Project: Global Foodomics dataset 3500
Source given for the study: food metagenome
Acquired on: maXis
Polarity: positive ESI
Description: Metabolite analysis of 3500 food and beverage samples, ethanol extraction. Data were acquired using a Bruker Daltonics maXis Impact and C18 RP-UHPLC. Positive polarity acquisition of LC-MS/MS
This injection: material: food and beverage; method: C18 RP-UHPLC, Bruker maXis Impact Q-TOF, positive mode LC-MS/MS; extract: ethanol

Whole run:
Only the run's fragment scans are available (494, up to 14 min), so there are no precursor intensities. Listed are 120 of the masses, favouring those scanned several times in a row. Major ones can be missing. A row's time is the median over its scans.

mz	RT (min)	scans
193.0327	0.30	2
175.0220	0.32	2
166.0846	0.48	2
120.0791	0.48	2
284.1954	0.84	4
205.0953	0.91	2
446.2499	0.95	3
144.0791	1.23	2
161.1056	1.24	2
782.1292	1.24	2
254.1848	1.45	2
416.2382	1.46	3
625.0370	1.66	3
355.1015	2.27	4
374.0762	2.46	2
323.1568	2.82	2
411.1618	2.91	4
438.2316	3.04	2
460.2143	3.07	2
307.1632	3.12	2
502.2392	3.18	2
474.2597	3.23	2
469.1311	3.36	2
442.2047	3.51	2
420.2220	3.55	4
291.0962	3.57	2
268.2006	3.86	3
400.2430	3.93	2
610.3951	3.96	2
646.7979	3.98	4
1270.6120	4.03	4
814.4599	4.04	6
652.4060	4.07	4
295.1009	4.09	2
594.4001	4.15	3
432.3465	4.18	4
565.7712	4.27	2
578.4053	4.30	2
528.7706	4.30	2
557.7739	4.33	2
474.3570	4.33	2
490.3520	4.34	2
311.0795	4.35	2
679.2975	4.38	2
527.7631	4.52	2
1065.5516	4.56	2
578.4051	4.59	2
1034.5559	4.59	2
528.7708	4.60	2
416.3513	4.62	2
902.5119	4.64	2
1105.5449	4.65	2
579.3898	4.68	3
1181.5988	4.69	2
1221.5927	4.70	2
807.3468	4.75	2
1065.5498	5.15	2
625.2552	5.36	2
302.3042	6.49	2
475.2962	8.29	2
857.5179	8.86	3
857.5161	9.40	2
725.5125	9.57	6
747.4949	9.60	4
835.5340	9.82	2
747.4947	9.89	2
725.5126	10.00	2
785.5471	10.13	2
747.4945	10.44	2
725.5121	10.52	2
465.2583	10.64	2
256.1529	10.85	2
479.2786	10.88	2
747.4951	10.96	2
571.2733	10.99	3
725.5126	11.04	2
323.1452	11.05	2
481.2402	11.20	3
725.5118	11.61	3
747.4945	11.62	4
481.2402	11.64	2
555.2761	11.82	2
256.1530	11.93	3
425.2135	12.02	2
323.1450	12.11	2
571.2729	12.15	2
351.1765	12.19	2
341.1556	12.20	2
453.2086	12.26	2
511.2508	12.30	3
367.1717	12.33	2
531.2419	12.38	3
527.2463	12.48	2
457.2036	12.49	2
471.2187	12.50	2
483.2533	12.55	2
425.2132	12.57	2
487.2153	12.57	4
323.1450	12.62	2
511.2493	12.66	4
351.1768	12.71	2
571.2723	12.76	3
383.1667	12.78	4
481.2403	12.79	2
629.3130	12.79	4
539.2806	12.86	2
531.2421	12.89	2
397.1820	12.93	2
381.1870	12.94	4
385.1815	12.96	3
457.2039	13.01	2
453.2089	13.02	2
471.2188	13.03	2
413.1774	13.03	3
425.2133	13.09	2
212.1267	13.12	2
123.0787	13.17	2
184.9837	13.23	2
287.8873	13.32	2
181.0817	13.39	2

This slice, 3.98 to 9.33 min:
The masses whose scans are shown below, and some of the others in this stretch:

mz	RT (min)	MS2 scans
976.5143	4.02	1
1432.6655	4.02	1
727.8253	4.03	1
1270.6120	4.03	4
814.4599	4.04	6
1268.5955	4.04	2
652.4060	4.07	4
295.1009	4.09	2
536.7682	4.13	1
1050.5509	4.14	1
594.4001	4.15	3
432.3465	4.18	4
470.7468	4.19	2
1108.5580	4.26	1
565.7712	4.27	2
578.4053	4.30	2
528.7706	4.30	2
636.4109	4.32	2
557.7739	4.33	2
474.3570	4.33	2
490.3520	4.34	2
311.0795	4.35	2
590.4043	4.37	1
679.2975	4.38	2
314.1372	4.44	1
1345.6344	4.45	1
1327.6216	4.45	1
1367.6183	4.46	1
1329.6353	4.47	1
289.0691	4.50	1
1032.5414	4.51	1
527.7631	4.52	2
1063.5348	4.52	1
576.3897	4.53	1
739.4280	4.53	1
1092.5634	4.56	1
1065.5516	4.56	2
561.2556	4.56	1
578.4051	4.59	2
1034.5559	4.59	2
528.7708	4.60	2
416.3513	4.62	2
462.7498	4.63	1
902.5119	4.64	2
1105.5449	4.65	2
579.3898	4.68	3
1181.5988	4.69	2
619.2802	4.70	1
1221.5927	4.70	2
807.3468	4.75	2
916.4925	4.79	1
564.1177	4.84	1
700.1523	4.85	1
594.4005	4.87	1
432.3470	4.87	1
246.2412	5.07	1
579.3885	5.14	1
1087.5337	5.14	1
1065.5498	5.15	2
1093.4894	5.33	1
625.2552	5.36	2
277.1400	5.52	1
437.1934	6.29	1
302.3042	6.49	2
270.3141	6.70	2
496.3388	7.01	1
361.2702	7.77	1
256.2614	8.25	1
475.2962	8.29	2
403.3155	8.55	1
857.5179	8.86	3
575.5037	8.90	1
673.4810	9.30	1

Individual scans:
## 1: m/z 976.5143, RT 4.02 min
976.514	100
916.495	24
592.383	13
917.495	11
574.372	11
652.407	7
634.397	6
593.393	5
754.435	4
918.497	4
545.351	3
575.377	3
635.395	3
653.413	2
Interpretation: Mass differences fit C2H4O2 to 916.495, C12H20O10 to 652.407.

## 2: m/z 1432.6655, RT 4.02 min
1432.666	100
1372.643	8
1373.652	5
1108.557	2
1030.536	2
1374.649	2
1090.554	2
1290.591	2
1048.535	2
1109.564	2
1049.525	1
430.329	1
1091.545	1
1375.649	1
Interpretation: Mass differences fit C2H4O2 to 1372.643, C12H20O10 to 1108.557.

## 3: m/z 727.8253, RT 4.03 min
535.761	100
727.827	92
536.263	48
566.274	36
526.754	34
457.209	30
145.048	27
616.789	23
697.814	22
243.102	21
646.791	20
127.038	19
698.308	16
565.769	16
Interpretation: Mass differences fit CH2O to 697.814, C6H10O5 to 565.769.

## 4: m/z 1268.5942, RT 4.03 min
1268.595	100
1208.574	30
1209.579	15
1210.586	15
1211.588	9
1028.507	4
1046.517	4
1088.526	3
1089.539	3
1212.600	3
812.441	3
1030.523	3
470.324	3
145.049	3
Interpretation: Mass differences fit C2H4O2 to 1208.574, C6H12O6 to 1088.526.

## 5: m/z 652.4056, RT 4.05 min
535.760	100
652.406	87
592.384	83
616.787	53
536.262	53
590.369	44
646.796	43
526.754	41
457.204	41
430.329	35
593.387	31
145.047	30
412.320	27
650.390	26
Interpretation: C35H58NO10+; most likely C35H57NO10 as [M+H]+. No structure assigned. A better scan would help confirm this.
Annotated peaks: m/z 652.406 C35H58NO10+ (precursor) | m/z 592.384 C33H54NO8+ (C2H4O2 lost) | m/z 590.369 C33H52NO8+ (C2H6O2 lost) | m/z 457.204 C22H33O10+ | m/z 430.329 C27H44NO3+ | m/z 412.320 C27H42NO2+ | m/z 145.047 C6H9O4+
Candidates for C35H57NO10 [M+H]+, with the chance of each: CC(=O)OC1CC(CO)CNC12OC1CC3C4CCC5CC(OC6OC(CO)C(O)C(O)C6O)CCC5(C)C4CCC3(C)C1C2C (in silico) 15% | other 85%

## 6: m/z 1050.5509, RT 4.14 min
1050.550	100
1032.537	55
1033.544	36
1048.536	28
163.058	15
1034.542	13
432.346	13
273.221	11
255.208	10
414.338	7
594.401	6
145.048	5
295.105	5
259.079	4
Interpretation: Ion formula probably C50H84NO22+. A better scan would help confirm this.
Annotated peaks: m/z 1032.537 C50H82NO21+ (H2O lost) | m/z 594.401 C33H56NO8+ | m/z 432.346 C27H46NO3+ | m/z 273.221 C19H29O+ | m/z 259.079 C11H15O7+ | m/z 255.208 C19H27+ | m/z 163.058 C6H11O5+ | m/z 145.048 C6H9O4+
Candidates for C50H83NO22 [M+H]+, with the chance of each: Lycoperoside H, CC1CNC2C(C)C3C(CC4C5CCC6CC(OC7OC(CO)C(OC8OC(CO)C(O)C(OC9OCC(O)C(O)C9O)C8OC8OC(CO)C(O)C(O)C8O)C(O)C7O)CCC6(C)C5CCC43C)OC2(O)C1 7% | CC1CNC2(OC3CC4C5CCC6CC(OC7OC(CO)C(OC8OC(CO)C(O)C(OC9OCC(O)C(O)C9O)C8OC8OC(CO)C(O)C(O)C8O)C(O)C7O)CCC6(C)C5CCC4(C)C3C2C)C(O)C1 (in silico) 4% | other 89%

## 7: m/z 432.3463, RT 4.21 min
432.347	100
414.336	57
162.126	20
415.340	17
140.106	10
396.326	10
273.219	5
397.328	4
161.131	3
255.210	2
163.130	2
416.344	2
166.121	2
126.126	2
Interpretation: Ion formula probably C27H46NO3+. Likely class: Steroids and steroid derivatives. A better scan would help confirm this.
Annotated peaks: m/z 432.347 C27H46NO3+ (precursor) | m/z 414.336 C27H44NO2+ (H2O lost) | m/z 396.326 C27H42NO+ (2 H2O lost) | m/z 273.219 C19H29O+ | m/z 255.210 C19H27+ | m/z 162.126 C11H16N+ | m/z 161.131 C12H17+ | m/z 140.106 C8H14NO+

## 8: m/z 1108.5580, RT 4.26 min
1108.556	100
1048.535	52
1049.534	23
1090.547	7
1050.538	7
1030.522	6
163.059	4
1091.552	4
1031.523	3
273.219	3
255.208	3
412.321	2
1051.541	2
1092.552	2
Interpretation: C54H82N11O10S2+; most likely C27H39N5O5S as [2M+NH4]+. No structure assigned. This ion alone may not settle the call.
Annotated peaks: m/z 1108.556 C54H82N11O10S2+ (precursor) | m/z 1090.547 C54H80N11O9S2+ (H2O lost) | m/z 1048.535 C52H78N11O8S2+ (C2H4O2 lost)

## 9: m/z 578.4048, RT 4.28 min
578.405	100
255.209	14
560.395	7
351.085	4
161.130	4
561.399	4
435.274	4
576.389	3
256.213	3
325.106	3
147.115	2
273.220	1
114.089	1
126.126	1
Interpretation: [M+H]+ of C33H55NO7; a weak lead is CC1CCC2(NC1)OC1CC3C4CCC5CC(OC6OC(CO)C(O)C(O)C6O)CCC5(C)C4CCC3(C)C1C2C or something close to it. Likely class: Steroids and steroid derivatives. A better scan would help confirm this.
Annotated peaks: m/z 578.405 C33H56NO7+ (precursor) | m/z 560.395 C33H54NO6+ (H2O lost) | m/z 435.274 C25H39O6+ | m/z 273.220 C19H29O+ | m/z 255.209 C19H27+ | m/z 161.130 C12H17+ | m/z 147.115 C11H15+ | m/z 126.126 C8H16N+ | m/z 114.089 C6H12NO+

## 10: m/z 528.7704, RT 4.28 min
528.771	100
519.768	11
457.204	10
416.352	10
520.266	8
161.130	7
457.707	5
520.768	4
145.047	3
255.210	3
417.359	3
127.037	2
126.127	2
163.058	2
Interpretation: By mass alone: 126.127 C8H16N+.

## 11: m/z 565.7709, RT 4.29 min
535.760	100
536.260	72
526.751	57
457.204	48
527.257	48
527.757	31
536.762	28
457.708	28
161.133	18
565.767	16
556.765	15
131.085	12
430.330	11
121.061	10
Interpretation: Mass differences fit CH2O to 535.760.

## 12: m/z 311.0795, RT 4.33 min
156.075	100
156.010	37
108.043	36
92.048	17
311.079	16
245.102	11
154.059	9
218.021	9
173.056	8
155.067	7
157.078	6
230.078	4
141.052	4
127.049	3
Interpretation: Likely Sulfadimethoxine, COc1cc(NS(=O)(=O)c2ccc(N)cc2)nc(OC)n1 (C12H14N4O4S, [M+H]+).
Annotated peaks: m/z 311.079 C12H15N4O4S+ (precursor) | m/z 245.102 C12H13N4O2+ (H2O2S lost) | m/z 218.021 C6H8N3O4S+ (piece *S(=O)(=O)Nc1cc(OC)nc(OC)n1) | m/z 156.075 C6H10N3O2+ (piece *Nc1cc(OC)nc(OC)n1) | m/z 156.010 C6H6NO2S+ (piece *S(=O)(=O)c1ccc(N)cc1) | m/z 154.059 C6H8N3O2+ (piece *Nc1cc(OC)nc(OC)n1) | m/z 108.043 C6H6NO+ | m/z 92.048 C6H6N+ (piece *c1ccc(N)cc1)
Candidates for C12H14N4O4S [M+H]+, with the chance of each: Sulfadimethoxine, COc1cc(NS(=O)(=O)c2ccc(N)cc2)nc(OC)n1 79% | sulphamoprine, COc1cc(OC)nc(NS(=O)(=O)c2ccc(N)cc2)n1 9% | Sulfadoxine, COc1ncnc(NS(=O)(=O)c2ccc(N)cc2)c1OC 5% | other 7%

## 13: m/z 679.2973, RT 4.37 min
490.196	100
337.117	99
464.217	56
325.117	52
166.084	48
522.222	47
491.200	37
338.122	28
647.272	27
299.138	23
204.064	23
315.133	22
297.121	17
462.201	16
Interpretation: [M+H]+ of C35H42N4O10; best candidate, uncertain: Hv-NCC-1, COC(=O)C1C(=O)c2c([nH]c(Cc3[nH]c(C=O)c(C)c3CCO)c2C)C1c1[nH]c(CC2NC(=O)C(C(O)CO)=C2C)c(C)c1CCC(=O)O. Likely class: Tetrapyrroles and derivatives.
Annotated peaks: m/z 204.064 C11H10NO3+ | m/z 166.084 C9H12NO2+
Candidates for C35H42N4O10 [M+H]+, with the chance of each: Hv-NCC-1, COC(=O)C1C(=O)c2c([nH]c(Cc3[nH]c(C=O)c(C)c3CCO)c2C)C1c1[nH]c(CC2NC(=O)C(C(O)CO)=C2C)c(C)c1CCC(=O)O 69% | other 31%

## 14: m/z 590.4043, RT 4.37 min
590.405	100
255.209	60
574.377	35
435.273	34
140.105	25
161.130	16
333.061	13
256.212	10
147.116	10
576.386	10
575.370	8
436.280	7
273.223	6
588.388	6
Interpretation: C34H56NO7+; most likely C34H55NO7 as [M+H]+. No structure assigned.
Annotated peaks: m/z 590.405 C34H56NO7+ (precursor) | m/z 576.386 C33H54NO7+ (CH2 lost) | m/z 435.273 C25H39O6+ | m/z 255.209 C19H27+ | m/z 161.130 C12H17+ | m/z 147.116 C11H15+ | m/z 140.105 C8H14NO+

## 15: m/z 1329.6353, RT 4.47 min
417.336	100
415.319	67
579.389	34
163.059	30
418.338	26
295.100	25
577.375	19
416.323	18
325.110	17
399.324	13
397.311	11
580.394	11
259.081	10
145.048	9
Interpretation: Ion formula probably C61H101O31+.
Annotated peaks: m/z 417.336 C27H45O3+ | m/z 415.319 C27H43O3+ | m/z 399.324 C27H43O2+ | m/z 325.110 C12H21O10+ | m/z 295.100 C11H19O9+ | m/z 259.081 C11H15O7+ | m/z 163.059 C6H11O5+ | m/z 145.048 C6H9O4+

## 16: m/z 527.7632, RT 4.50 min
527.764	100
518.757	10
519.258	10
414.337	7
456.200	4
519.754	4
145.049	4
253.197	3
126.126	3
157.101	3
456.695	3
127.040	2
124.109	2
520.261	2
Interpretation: By mass alone: 126.126 C8H16N+.

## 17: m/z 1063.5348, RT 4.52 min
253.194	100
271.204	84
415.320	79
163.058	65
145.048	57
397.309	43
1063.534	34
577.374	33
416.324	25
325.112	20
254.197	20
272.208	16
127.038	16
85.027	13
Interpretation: [M+H-H2O]+ of C51H84O24; a weak lead is CC(CCC1(O)OC2CC3C4CC=C5CC(OC6OC(CO)C(OC7OC(CO)C(O)C(O)C7OC7OC(CO)C(O)C(O)C7O)C(O)C6O)CCC5(C)C4CCC3(C)C2C1C)COC1OC(CO)C(O)C(O)C1O or something close to it. Likely class: Steroids and steroid derivatives.
Annotated peaks: m/z 415.320 C27H43O3+ | m/z 397.309 C27H41O2+ | m/z 325.112 C12H21O10+ | m/z 271.204 C19H27O+ | m/z 253.194 C19H25+ | m/z 163.058 C6H11O5+ | m/z 145.048 C6H9O4+ | m/z 127.038 C6H7O3+ | m/z 85.027 C4H5O2+

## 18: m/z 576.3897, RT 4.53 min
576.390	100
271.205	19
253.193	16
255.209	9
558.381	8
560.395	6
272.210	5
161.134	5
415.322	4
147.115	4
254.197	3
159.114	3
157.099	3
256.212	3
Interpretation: Ion formula probably C33H54NO7+.
Annotated peaks: m/z 576.390 C33H54NO7+ (precursor) | m/z 271.205 C19H27O+ | m/z 255.209 C19H27+ | m/z 253.193 C19H25+ | m/z 159.114 C12H15+ | m/z 157.099 C12H13+ | m/z 147.115 C11H15+
Candidates, with the chance of each: 3beta-{O-glucopyranosyloxy}-22alphaN-spirosol-5-ene, CC1CCC2(NC1)OC1CC3C4CC=C5CC(OC6OC(CO)C(O)C(O)C6O)CCC5(C)C4CCC3(C)C1C2C as [M+H]+ 19% | CC1CCC2(OC1)OC1CC3C4CC=C5CC(OC6OC(CO)C(O)C(O)C6N)CCC5(C)C4CCC3(C)C1C2C as [M+H]+ 5% | CC1CCC2(OC1)OC1CC3C4CC=C5CC(OC6OC7COC(C7O)C6O)CCC5(C)C4CCC3(C)C1C2C as [M+NH4]+ 4% | other 72%

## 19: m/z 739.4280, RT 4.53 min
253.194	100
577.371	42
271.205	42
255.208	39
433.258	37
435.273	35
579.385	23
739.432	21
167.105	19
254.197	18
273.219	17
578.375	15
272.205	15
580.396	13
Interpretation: [M+H-H2O]+ of C39H64O14; a weak lead is CC(CCC1(O)OC2CC3C4CC=C5CC(OC6OC(CO)C(O)C(O)C6O)CCC5(C)C4CCC3(C)C2C1C)COC1OC(CO)C(O)C(O)C1O or something close to it. Likely class: Steroids and steroid derivatives.
Annotated peaks: m/z 579.385 C33H55O8+ | m/z 577.371 C33H53O8+ | m/z 435.273 C25H39O6+ | m/z 433.258 C25H37O6+ | m/z 273.219 C19H29O+ | m/z 271.205 C19H27O+ | m/z 255.208 C19H27+ | m/z 253.194 C19H25+ | m/z 167.105 C10H15O2+
Candidates, with the chance of each: CC(CCC1(O)OC2CC3C4CC=C5CC(OC6OC(CO)C(O)C(O)C6O)CCC5(C)C4CCC3(C)C2C1C)COC1OC(CO)C(O)C(O)C1O as [M+H-H2O]+ 12% | Funkioside C, CC1CCC2(OC1)OC1CC3C4CC=C5CC(OC6OC(CO)C(OC7OC(CO)C(O)C(O)C7O)C(O)C6O)CCC5(C)C4CCC3(C)C1C2C as [M+H]+ 12% | Melongoside F, CC1CCC2(OC1)OC1CC3C4CC=C5CC(OC6OC(CO)C(O)C(O)C6OC6OC(CO)C(O)C(O)C6O)CCC5(C)C4CCC3(C)C1C2C as [M+H]+ 7% | CC1CCC2(OC1)OC1CC3C4CC=C5CC(OC6OC(CO)C(O)C(OC7OC(CO)C(O)C(O)C7O)C6O)CCC5(C)C4CCC3(C)C1C2C as [M+H]+ 4% | other 65%

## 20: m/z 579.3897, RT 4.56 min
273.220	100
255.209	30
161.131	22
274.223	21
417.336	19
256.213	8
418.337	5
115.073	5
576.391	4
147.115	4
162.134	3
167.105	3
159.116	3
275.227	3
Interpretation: [M+H]+ of C33H54O8; probably Timosaponin a1, CC1CCC2(OC1)OC1CC3C4CCC5CC(OC6OC(CO)C(O)C(O)C6O)CCC5(C)C4CCC3(C)C1C2C or a near isomer.
Annotated peaks: m/z 417.336 C27H45O3+ | m/z 273.220 C19H29O+ | m/z 255.209 C19H27+ | m/z 161.131 C12H17+ | m/z 115.073 C6H11O2+
Candidates, with the chance of each: Timosaponin a1, CC1CCC2(OC1)OC1CC3C4CCC5CC(OC6OC(CO)C(O)C(O)C6O)CCC5(C)C4CCC3(C)C1C2C as [M+H]+ 20% | Asparagoside B, CC(CCC1(O)OC2CC3C4CCC5CC(O)CCC5(C)C4CCC3(C)C2C1C)COC1OC(CO)C(O)C(O)C1O as [M+H-H2O]+ 7% | other 73%

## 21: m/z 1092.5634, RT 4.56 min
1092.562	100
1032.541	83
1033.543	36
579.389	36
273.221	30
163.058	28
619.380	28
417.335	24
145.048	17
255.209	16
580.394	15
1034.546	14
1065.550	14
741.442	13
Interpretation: Mass differences fit HCN to 1065.550, C2H4O2 to 1032.541.

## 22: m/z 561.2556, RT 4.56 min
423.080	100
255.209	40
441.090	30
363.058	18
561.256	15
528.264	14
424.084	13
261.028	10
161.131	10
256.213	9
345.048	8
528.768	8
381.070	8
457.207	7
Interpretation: Ion formula probably C32H37N2O7+. This ion alone may not settle the call. Much of the strong signal is not assigned to this ion.

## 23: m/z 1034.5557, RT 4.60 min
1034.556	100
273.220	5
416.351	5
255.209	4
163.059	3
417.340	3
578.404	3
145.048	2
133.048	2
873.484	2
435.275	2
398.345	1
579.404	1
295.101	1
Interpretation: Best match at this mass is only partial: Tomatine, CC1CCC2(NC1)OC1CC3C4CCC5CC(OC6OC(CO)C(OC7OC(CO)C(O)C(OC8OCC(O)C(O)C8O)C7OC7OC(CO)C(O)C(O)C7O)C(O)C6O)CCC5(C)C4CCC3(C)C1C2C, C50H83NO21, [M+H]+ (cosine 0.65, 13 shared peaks).

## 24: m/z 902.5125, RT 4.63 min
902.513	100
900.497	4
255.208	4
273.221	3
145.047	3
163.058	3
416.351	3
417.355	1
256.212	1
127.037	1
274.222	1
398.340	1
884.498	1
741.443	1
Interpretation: Mass differences fit H2O to 884.498.

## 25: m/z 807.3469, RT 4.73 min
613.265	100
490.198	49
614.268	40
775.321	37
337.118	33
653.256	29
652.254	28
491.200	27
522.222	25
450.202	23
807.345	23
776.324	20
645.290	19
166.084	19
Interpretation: [M+H]+ of C41H50N4O13; a weak lead is C=CC1=C(C)C(Cc2[nH]c(C3c4[nH]c(Cc5[nH]c(C=O)c(C)c5CCOC5OC(CO)C(O)C(O)C5O)c(C)c4C(=O)C3C(=O)OC)c(CCC(=O)O)c2C)NC1=O or something close to it. Likely class: Tetrapyrroles and derivatives.
Annotated peaks: m/z 807.345 C41H51N4O13+ (precursor) | m/z 166.084 C9H12NO2+

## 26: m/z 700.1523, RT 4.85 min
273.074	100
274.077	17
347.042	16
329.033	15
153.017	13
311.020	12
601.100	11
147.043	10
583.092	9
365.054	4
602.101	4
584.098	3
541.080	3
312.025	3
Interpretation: Ranked ion formulas (unconfirmed): C32H30NO17+ 0.20.

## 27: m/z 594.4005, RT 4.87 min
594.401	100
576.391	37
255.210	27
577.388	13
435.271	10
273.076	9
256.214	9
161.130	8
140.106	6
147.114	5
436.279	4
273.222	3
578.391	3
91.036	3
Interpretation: C33H56NO8+; most likely C33H55NO8 as [M+H]+. No structure assigned. Likely class: Steroids and steroid derivatives.
Annotated peaks: m/z 435.271 C25H39O6+ | m/z 255.210 C19H27+ | m/z 161.130 C12H17+ | m/z 147.114 C11H15+ | m/z 140.106 C8H14NO+ | m/z 91.036 C3H7O3+
Candidates for C33H55NO8 [M+H]+, with the chance of each: CC1CNC2(OC3CC4C5CCC6CC(OC7OC(CO)C(O)C(O)C7O)CCC6(C)C5CCC4(C)C3C2C)C(O)C1 (in silico) 18% | other 82%

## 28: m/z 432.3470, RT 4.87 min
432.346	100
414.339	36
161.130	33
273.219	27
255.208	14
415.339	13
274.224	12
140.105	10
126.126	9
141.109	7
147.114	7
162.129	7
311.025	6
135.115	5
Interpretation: C27H46NO3+; most likely C27H45NO3 as [M+H]+. No structure assigned.
Annotated peaks: m/z 432.346 C27H46NO3+ (precursor) | m/z 273.219 C19H29O+ | m/z 255.208 C19H27+ | m/z 161.130 C12H17+ | m/z 147.114 C11H15+ | m/z 140.105 C8H14NO+ | m/z 135.115 C10H15+ | m/z 126.126 C8H16N+
Candidates for C27H45NO3 [M+H]+, with the chance of each: CC1CNC2(OC3CC4C5CCC6CC(O)CCC6(C)C5CCC4(C)C3C2C)C(O)C1 9% | CC1CNC2C(C)C3C(CC4C5CCC6CC(O)CCC6(C)C5CCC43C)OC2(O)C1 4% | CC1CNC2(CC1O)OC1CC3C4CCC5CC(O)CCC5(C)C4CCC3(C)C1C2C 4% | other 83%

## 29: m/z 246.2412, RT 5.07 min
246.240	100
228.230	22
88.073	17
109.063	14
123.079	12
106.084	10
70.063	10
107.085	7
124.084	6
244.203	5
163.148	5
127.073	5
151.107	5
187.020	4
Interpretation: Ion formula C14H32NO2+; adduct and structure open.
Annotated peaks: m/z 246.240 C14H32NO2+ (precursor) | m/z 228.230 C14H30NO+ (H2O lost) | m/z 107.085 C8H11+

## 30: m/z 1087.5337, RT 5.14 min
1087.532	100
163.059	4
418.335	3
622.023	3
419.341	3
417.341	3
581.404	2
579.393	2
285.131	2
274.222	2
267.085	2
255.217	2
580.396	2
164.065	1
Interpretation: Ion formula C50H85O25+; adduct and structure open. What was isolated is the M+2 isotope of that ion.

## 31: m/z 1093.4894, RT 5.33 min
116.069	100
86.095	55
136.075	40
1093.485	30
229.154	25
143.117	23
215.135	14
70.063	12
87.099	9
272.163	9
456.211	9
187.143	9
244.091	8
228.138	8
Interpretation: By mass alone: 116.069 C5H10NO2+, 86.095 C5H12N+, 70.063 C4H8N+. Possible markers: 86.095 (leucine or isoleucine immonium).

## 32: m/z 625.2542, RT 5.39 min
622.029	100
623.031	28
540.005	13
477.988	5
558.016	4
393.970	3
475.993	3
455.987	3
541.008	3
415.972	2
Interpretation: Ion formula probably C36H37N2O8+. Much of the strong signal is not assigned to this ion.

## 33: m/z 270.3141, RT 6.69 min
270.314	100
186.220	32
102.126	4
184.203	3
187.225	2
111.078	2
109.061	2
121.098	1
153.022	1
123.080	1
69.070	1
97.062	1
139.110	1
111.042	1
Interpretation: Ion formula C18H40N+; adduct and structure open. A better scan would help confirm this.
Annotated peaks: m/z 270.314 C18H40N+ (precursor) | m/z 186.220 C12H28N+ (C6H12 lost) | m/z 184.203 C12H26N+ (C6H14 lost) | m/z 102.126 C6H16N+

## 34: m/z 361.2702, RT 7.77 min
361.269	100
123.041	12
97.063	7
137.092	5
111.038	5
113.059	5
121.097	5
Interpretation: Ion formula probably C23H37O3+. May be an in-source fragment.

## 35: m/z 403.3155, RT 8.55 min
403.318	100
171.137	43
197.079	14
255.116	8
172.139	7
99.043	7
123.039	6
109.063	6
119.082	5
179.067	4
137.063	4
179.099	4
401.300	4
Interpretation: Ranked ion formulas (unconfirmed): C21H43N2O5+ 0.31.

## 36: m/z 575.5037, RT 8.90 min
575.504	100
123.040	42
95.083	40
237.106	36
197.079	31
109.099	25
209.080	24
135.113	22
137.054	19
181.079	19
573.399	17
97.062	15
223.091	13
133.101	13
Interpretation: Ion formula probably C37H67O4+. A better scan would help confirm this.

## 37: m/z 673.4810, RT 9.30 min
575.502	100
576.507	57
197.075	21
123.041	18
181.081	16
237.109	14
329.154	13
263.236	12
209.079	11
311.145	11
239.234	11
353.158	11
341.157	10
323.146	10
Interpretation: Probably PA 34:2, C37H69O8P, as [M+H]+.
Annotated peaks: m/z 575.502 C37H67O4+ (H3PO4 lost) | m/z 263.236 C18H31O+ | m/z 239.234 C16H31O+ | m/z 237.109 C13H17O4+ | m/z 209.079 C11H13O4+

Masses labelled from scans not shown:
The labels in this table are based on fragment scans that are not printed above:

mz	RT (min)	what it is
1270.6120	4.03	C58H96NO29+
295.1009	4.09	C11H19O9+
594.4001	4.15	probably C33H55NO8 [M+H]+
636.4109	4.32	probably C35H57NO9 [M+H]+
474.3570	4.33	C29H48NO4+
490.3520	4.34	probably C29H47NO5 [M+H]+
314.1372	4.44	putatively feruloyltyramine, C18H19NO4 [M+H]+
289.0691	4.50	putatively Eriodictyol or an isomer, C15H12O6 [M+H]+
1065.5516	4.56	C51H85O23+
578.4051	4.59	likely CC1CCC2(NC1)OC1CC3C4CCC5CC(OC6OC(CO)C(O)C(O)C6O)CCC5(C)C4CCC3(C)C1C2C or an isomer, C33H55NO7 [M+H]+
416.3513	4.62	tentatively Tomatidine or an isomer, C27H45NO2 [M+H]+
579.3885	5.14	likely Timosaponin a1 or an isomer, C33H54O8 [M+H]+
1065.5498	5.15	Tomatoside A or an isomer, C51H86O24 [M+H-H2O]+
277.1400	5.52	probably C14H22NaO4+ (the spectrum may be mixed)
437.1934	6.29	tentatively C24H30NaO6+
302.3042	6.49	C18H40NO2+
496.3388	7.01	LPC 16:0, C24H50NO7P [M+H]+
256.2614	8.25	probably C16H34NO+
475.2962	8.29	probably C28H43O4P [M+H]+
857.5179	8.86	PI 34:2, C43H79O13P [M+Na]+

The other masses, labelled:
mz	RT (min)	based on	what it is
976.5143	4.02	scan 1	unknown
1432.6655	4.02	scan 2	unknown
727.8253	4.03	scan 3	unknown
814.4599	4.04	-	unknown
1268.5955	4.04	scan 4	unknown
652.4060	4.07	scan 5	probably C35H57NO10 [M+H]+
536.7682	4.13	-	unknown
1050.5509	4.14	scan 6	tentatively C50H84NO22+
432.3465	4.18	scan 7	tentatively C27H46NO3+
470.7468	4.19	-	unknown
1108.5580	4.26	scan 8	probably C27H39N5O5S [2M+NH4]+
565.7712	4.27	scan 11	unknown
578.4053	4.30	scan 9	tentatively CC1CCC2(NC1)OC1CC3C4CCC5CC(OC6OC(CO)C(O)C(O)C6O)CCC5(C)C4CCC3(C)C1C2C or an isomer, C33H55NO7 [M+H]+
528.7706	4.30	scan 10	unknown
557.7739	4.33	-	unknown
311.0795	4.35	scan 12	likely Sulfadimethoxine, C12H14N4O4S [M+H]+, often an added standard
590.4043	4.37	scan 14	probably C34H55NO7 [M+H]+
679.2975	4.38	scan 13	tentatively Hv-NCC-1, C35H42N4O10 [M+H]+
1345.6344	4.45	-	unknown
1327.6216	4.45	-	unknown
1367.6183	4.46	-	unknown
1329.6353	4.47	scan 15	tentatively C61H101O31+
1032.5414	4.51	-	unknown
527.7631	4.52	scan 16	unknown
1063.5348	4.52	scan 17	tentatively CC(CCC1(O)OC2CC3C4CC=C5CC(OC6OC(CO)C(OC7OC(CO)C(O)C(O)C7OC7OC(CO)C(O)C(O)C7O)C(O)C6O)CCC5(C)C4CCC3(C)C2C1C)COC1OC(CO)C(O)C(O)C1O or an isomer, C51H84O24 [M+H-H2O]+
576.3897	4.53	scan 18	tentatively C33H54NO7+
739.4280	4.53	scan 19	tentatively CC(CCC1(O)OC2CC3C4CC=C5CC(OC6OC(CO)C(O)C(O)C6O)CCC5(C)C4CCC3(C)C2C1C)COC1OC(CO)C(O)C(O)C1O or an isomer, C39H64O14 [M+H-H2O]+
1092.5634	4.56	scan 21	unknown
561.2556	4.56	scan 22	tentatively C32H37N2O7+ (the spectrum may be mixed)
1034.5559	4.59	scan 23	unknown
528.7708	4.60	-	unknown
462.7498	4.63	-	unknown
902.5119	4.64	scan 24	unknown
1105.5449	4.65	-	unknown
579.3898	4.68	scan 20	likely Timosaponin a1 or an isomer, C33H54O8 [M+H]+
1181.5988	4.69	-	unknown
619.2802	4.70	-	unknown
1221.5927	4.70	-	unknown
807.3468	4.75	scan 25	tentatively C=CC1=C(C)C(Cc2[nH]c(C3c4[nH]c(Cc5[nH]c(C=O)c(C)c5CCOC5OC(CO)C(O)C(O)C5O)c(C)c4C(=O)C3C(=O)OC)c(CCC(=O)O)c2C)NC1=O or an isomer, C41H50N4O13 [M+H]+
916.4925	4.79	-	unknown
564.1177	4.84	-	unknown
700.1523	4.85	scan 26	unknown
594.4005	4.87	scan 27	probably C33H55NO8 [M+H]+
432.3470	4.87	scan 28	probably C27H45NO3 [M+H]+
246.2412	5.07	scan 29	C14H32NO2+
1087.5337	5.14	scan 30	perhaps an isotope peak of C50H85O25+
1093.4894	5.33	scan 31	unknown
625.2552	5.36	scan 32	tentatively C36H37N2O8+ (the spectrum may be mixed)
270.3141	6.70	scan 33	probably C18H40N+
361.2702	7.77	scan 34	tentatively C23H37O3+
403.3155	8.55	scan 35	unknown
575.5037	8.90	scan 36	tentatively C37H67O4+
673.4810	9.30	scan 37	likely PA 34:2, C37H69O8P [M+H]+